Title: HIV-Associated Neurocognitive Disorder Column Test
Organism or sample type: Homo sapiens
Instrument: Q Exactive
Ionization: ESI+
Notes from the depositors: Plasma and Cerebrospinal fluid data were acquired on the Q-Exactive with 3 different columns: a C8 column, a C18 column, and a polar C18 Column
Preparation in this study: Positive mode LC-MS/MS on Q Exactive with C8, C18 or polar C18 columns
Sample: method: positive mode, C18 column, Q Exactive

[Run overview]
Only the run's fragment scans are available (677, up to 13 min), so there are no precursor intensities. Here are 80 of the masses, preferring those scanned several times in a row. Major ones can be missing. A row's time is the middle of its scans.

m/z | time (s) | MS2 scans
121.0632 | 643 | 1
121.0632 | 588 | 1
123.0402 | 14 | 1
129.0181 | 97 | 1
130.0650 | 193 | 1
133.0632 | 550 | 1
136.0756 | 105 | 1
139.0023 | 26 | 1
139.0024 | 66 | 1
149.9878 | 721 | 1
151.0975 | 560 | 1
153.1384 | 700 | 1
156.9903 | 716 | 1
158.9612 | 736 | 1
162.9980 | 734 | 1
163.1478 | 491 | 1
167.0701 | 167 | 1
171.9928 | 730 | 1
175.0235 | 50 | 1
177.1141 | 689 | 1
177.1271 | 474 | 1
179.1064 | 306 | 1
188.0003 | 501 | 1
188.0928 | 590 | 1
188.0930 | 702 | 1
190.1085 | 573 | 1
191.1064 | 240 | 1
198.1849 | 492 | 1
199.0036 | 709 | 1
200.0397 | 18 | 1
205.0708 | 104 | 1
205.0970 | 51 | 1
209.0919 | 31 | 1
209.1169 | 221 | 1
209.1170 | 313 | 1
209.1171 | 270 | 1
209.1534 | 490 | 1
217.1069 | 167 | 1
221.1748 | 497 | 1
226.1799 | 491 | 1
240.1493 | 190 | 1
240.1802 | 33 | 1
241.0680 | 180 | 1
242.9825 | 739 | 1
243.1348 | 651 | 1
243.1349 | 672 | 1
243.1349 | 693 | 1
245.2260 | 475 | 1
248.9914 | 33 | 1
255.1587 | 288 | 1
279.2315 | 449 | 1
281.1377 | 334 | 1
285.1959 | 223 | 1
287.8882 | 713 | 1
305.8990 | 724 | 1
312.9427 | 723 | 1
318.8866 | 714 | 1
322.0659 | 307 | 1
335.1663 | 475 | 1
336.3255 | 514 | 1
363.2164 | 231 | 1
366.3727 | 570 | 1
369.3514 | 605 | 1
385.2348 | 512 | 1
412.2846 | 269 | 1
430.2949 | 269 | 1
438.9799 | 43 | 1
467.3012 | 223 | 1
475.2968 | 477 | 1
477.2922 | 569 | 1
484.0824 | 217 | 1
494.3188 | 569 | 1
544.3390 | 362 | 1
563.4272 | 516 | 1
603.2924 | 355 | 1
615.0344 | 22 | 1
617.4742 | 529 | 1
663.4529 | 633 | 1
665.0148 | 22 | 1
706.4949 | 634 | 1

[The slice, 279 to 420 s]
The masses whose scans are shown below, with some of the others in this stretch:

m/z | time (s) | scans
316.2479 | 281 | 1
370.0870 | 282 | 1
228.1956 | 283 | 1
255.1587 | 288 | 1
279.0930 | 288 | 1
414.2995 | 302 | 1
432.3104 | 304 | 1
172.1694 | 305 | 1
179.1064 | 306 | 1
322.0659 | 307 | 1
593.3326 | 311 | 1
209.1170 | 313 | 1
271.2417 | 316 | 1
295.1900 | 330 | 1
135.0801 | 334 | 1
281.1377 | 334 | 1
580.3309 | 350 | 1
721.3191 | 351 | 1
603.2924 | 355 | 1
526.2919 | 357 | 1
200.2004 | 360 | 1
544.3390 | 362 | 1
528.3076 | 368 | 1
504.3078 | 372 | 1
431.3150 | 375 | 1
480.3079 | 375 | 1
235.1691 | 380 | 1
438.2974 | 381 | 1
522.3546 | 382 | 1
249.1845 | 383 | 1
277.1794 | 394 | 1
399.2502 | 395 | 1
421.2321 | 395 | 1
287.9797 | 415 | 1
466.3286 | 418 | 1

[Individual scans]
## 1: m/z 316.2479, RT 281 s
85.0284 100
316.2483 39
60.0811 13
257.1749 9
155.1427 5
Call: C17H33NO4, seen as [M+H]+: CAR 10:0. The spectrum gives chain length, not branching or attachment site.
Fragment ions:
60.0811: C3H10N+
85.0284: C4H5O2+
155.1427: C10H19O+
257.1749: C14H25O4+
316.2483: C17H34NO4+ precursor

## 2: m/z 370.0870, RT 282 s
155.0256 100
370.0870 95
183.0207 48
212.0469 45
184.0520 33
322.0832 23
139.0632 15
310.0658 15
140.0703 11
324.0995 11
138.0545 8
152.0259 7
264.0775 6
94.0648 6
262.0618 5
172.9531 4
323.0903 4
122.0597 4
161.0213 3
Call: C17H21ClNO4S+; most likely C17H20ClNO4S as [M+H]+. No structure assigned. Class: Carboxylic acids and derivatives.
Fragment ions:
94.0648: C6H8N+
138.0545: C7H8NO2+
139.0632: C7H9NO2+•
140.0703: C7H10NO2+
152.0259: C8H7ClN+
155.0256: C8H8ClO+
183.0207: C9H8ClO2+
184.0520: C9H11ClNO+
212.0469: C10H11ClNO2+
262.0618: C14H13ClNO2+
264.0775: C14H15ClNO2+
310.0658: C15H17ClNO2S+
322.0832: C16H17ClNO4+
324.0995: C16H19ClNO4+
370.0870: C17H21ClNO4S+ precursor
Chance of each structure for C17H20ClNO4S [M+H]+:
0.17 COC(=O)C(c1ccccc1Cl)N1CCC(SC)C(=CC(=O)O)C1 (in silico)
0.83 other

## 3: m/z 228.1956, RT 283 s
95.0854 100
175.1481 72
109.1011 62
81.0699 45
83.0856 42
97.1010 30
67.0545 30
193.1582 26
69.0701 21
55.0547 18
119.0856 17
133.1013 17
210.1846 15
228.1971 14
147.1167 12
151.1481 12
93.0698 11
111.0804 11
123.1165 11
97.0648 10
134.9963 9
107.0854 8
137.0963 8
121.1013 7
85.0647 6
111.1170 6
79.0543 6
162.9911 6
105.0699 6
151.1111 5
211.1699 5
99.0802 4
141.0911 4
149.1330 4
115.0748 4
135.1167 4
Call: The ion is C13H26NO2+. Class: Fatty Acyls.
Fragment ions:
55.0547: C4H7+
67.0545: C5H7+
69.0701: C5H9+
79.0543: C6H7+
81.0699: C6H9+
83.0856: C6H11+
85.0647: C5H9O+
93.0698: C7H9+
95.0854: C7H11+
97.0648: C6H9O+
97.1010: C7H13+
99.0802: C6H11O+
105.0699: C8H9+
107.0854: C8H11+
109.1011: C8H13+
111.0804: C7H11O+
111.1170: C8H15+
115.0748: C6H11O2+
119.0856: C9H11+
121.1013: C9H13+
123.1165: C9H15+
133.1013: C10H13+
141.0911: C8H13O2+
147.1167: C11H15+
149.1330: C11H17+
151.1111: C10H15O+
151.1481: C11H19+
175.1481: C13H19+
193.1582: C13H21O+
210.1846: C13H24NO+
211.1699: C13H23O2+
228.1971: C13H26NO2+ precursor

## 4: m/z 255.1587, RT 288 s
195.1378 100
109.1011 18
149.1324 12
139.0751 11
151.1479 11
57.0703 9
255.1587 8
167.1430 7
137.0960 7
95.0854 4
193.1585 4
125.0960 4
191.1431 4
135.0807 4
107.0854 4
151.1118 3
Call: The ion is C14H23O4+.
Fragment ions:
57.0703: C4H9+
95.0854: C7H11+
109.1011: C8H13+
137.0960: C9H13O+
139.0751: C8H11O2+
149.1324: C11H17+
151.1479: C11H19+
167.1430: C11H19O+
193.1585: C13H21O+
195.1378: C12H19O2+
255.1587: C14H23O4+ precursor

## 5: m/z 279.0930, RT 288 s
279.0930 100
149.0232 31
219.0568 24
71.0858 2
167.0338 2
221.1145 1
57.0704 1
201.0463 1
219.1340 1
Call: The ion is C18H16OP+.

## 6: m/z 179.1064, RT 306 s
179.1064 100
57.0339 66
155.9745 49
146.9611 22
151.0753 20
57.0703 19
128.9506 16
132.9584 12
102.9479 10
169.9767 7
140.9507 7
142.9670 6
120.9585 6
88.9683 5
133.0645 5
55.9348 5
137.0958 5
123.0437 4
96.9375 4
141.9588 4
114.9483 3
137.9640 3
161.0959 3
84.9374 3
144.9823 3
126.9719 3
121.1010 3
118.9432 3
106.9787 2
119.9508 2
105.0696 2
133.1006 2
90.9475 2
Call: C11H15O2+; most likely C11H14O2 as [M+H]+. No structure assigned.

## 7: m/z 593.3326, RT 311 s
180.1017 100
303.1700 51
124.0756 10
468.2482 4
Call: Likely Urobilinogen, CCC1=C(C)C(Cc2[nH]c(Cc3[nH]c(CC4NC(=O)C(C)=C4CC)c(C)c3CCC(=O)O)c(CCC(=O)O)c2C)NC1=O (C33H44N4O6, [M+H]+). Class: Tetrapyrroles and derivatives.
Fragment ions:
124.0756: C7H10NO+
180.1017: C10H14NO2+
303.1700: C17H23N2O3+
Chance of each structure for C33H44N4O6 [M+H]+:
0.70 Urobilinogen, CCC1=C(C)C(Cc2[nH]c(Cc3[nH]c(CC4NC(=O)C(C)=C4CC)c(C)c3CCC(=O)O)c(CCC(=O)O)c2C)NC1=O
0.06 CCC1=C(C)C(Cc2[nH]c(Cc3[nH]c(CC4NC(=O)C(CC)=C4C)c(C)c3CCC(=O)O)c(CCC(=O)O)c2C)NC1=O
0.24 other

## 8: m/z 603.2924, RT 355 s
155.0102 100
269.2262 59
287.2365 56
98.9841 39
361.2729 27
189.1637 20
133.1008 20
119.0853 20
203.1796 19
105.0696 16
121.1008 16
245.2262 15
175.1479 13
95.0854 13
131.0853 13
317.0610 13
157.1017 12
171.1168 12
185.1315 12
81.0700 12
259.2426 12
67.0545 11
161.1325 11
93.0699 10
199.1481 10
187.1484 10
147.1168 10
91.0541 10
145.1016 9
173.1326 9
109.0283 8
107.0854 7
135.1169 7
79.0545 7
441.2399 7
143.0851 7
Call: Ion formula probably C29H48O11P+.
Fragment ions:
67.0545: C5H7+
79.0545: C6H7+
81.0700: C6H9+
91.0541: C7H7+
93.0699: C7H9+
95.0854: C7H11+
98.9841: H4O4P+
105.0696: C8H9+
107.0854: C8H11+
109.0283: C6H5O2+
119.0853: C9H11+
121.1008: C9H13+
131.0853: C10H11+
133.1008: C10H13+
135.1169: C10H15+
143.0851: C11H11+
145.1016: C11H13+
147.1168: C11H15+
155.0102: C3H8O5P+
157.1017: C12H13+
161.1325: C12H17+
171.1168: C13H15+
173.1326: C13H17+
175.1479: C13H19+
185.1315: C14H17+
187.1484: C14H19+
189.1637: C14H21+
199.1481: C15H19+
203.1796: C15H23+
245.2262: C18H29+
259.2426: C19H31+
269.2262: C20H29+
287.2365: C20H31O+
361.2729: C23H37O3+
441.2399: C23H38O6P+

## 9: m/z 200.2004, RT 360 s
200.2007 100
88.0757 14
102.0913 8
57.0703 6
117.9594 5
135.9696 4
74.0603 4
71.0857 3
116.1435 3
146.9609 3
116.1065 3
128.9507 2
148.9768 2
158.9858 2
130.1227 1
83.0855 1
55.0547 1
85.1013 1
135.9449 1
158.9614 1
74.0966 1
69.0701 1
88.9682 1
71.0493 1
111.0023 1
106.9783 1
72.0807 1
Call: Likely Dodecanamide, CCCCCCCCCCCC(N)=O or a close isomer (C12H25NO, [M+H]+). Class: Fatty Acyls.
Fragment ions:
55.0547: C4H7+
57.0703: C4H9+
69.0701: C5H9+
71.0493: C4H7O+
71.0857: C5H11+
74.0603: C3H8NO+
74.0966: C4H12N+
83.0855: C6H11+
85.1013: C6H13+
88.0757: C4H10NO+
102.0913: C5H12NO+
116.1065: C6H14NO+
116.1435: C7H18N+
130.1227: C7H16NO+
200.2007: C12H26NO+ precursor

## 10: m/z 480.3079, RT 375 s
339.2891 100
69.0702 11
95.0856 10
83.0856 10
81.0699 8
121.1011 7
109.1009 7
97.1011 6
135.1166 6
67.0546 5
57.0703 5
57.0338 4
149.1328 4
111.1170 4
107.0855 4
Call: [M+H]+ of LPE 18:1, C23H46NO7P (rule-based lipid annotation).
Fragment ions:
57.0338: C3H5O+
57.0703: C4H9+
67.0546: C5H7+
69.0702: C5H9+
81.0699: C6H9+
83.0856: C6H11+
95.0856: C7H11+
97.1011: C7H13+
109.1009: C8H13+
111.1170: C8H15+
121.1011: C9H13+
135.1166: C10H15+
149.1328: C11H17+
339.2891: C21H39O3+

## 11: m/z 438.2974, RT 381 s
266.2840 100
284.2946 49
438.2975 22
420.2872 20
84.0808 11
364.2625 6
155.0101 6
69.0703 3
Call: C21H44NO6P, seen as [M+H]+: LPE O-16:1.
Fragment ions:
84.0808: C5H10N+
155.0101: C3H8O5P+
266.2840: C18H36N+
284.2946: C18H38NO+
420.2872: C21H43NO5P+
438.2975: C21H45NO6P+ precursor

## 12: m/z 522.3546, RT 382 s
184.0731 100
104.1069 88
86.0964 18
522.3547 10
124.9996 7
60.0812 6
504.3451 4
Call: LPC 18:1, C26H52NO7P, [M+H]+; lysophosphatidylcholine by its class-specific fragments.
Fragment ions:
60.0812: C3H10N+
86.0964: C5H12N+
104.1069: C5H14NO+
124.9996: C2H6O4P+
184.0731: C5H15NO4P+
504.3451: C26H51NO6P+
522.3547: C26H53NO7P+ precursor

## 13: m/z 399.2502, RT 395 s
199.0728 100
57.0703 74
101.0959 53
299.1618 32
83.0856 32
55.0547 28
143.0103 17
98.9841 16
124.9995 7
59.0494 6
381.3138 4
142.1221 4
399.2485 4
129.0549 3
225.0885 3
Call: [M+H]+ of C18H39O7P: Tri(butoxyethyl)phosphate, CCCCOCCOP(=O)(OCCOCCCC)OCCOCCCC. Class: Organic phosphoric acids and derivatives.
Fragment ions:
55.0547: C4H7+
57.0703: C4H9+
59.0494: C3H7O+
83.0856: C6H11+
98.9841: H4O4P+
101.0959: C6H13O+
124.9995: C2H6O4P+
143.0103: C2H8O5P+
199.0728: C6H16O5P+
299.1618: C12H28O6P+
399.2485: C18H40O7P+ precursor
Chance of each structure for C18H39O7P [M+H]+:
0.97 Tri(butoxyethyl)phosphate, CCCCOCCOP(=O)(OCCOCCCC)OCCOCCCC
0.03 other

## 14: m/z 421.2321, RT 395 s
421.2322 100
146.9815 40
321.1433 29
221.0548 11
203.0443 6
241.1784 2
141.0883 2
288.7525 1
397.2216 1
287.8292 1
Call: Appears at about the same time as scan 13, and the two masses fit one molecule, C18H39O7P, as [M+H]+ there and [M+Na]+ here. The ion is then C18H39NaO7P+.
Fragment ions:
141.0883: C6H14NaO2+
146.9815: C2H5NaO4P+
203.0443: C6H13NaO4P+
221.0548: C6H15NaO5P+
321.1433: C12H27NaO6P+
421.2322: C18H39NaO7P+ precursor
Chance of each structure for C18H39O7P [M+Na]+:
0.17 Tri(butoxyethyl)phosphate, CCCCOCCOP(=O)(OCCOCCCC)OCCOCCCC
0.83 other

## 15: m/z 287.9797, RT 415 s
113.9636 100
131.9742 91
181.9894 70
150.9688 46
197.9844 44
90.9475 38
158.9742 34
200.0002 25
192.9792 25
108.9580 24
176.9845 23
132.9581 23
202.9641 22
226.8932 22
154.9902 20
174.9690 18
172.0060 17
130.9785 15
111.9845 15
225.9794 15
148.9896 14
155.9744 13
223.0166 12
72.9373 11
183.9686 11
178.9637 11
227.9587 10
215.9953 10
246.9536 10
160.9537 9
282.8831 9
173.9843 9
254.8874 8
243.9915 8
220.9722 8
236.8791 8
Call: Likely inorganic or metal-containing ion.

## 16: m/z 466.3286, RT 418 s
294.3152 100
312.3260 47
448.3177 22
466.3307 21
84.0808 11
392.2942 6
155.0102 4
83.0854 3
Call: C23H49NO6P+; most likely C23H48NO6P as [M+H]+. No structure assigned. Class: Glycerophospholipids.
Fragment ions:
84.0808: C5H10N+
294.3152: C20H40N+
312.3260: C20H42NO+
448.3177: C23H47NO5P+
466.3307: C23H49NO6P+ precursor

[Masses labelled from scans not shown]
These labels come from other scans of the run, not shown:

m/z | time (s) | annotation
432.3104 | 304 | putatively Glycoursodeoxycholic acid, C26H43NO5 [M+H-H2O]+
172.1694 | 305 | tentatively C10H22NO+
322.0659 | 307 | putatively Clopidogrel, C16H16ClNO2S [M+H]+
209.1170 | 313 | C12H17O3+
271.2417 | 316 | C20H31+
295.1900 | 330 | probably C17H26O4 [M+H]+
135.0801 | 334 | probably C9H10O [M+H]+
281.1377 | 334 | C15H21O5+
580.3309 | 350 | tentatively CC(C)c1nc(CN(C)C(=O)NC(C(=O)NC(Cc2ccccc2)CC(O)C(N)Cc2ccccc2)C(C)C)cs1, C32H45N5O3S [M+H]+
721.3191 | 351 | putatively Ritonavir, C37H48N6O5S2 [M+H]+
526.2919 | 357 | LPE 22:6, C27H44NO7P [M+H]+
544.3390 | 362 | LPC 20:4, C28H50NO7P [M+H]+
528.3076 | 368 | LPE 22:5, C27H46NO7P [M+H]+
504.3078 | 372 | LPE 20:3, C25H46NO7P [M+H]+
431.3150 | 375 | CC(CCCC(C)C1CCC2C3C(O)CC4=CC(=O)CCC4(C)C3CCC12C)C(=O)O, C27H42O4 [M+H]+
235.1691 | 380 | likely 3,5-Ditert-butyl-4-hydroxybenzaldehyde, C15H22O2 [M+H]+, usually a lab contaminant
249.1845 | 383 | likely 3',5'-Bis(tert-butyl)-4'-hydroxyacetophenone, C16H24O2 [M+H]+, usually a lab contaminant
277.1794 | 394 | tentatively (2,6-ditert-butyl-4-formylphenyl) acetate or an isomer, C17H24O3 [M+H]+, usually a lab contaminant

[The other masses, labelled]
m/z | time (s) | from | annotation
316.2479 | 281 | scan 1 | putatively CAR 10:0, C17H33NO4 [M+H]+
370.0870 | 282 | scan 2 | probably C17H20ClNO4S [M+H]+
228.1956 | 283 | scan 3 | C13H26NO2+
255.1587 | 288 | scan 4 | C14H23O4+
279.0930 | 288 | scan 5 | probably C18H16OP+
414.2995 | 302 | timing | probably [M+H-2H2O]+ of the molecule that gives 432.3104 (putatively Glycoursodeoxycholic acid)
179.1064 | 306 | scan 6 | probably C11H14O2 [M+H]+
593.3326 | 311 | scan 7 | likely Urobilinogen, C33H44N4O6 [M+H]+
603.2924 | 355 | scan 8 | tentatively C29H48O11P+
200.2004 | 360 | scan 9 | likely Dodecanamide or an isomer, C12H25NO [M+H]+, usually a lab contaminant
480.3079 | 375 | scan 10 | LPE 18:1, C23H46NO7P [M+H]+
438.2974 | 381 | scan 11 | putatively LPE O-16:1, C21H44NO6P [M+H]+
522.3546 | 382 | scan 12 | LPC 18:1, C26H52NO7P [M+H]+
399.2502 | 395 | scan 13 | Tri(butoxyethyl)phosphate, C18H39O7P [M+H]+, usually a lab contaminant
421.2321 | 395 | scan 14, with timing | probably [M+Na]+ of the molecule that gives 399.2502 (Tri(butoxyethyl)phosphate), usually a lab contaminant
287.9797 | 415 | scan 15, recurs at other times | probably an inorganic or metal-containing ion (perhaps background, or a peak's tail)
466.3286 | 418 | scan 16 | probably C23H48NO6P [M+H]+

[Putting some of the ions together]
- At 304 s, 2 masses probably come from one molecule, putatively Glycoursodeoxycholic acid (C26H43NO5): 432.3104 [M+H-H2O]+ and 414.2995 [M+H-2H2O]+.
- At 395 s, 2 masses probably come from one molecule, Tri(butoxyethyl)phosphate (C18H39O7P), usually a lab contaminant: 399.2502 [M+H]+ and 421.2321 [M+Na]+.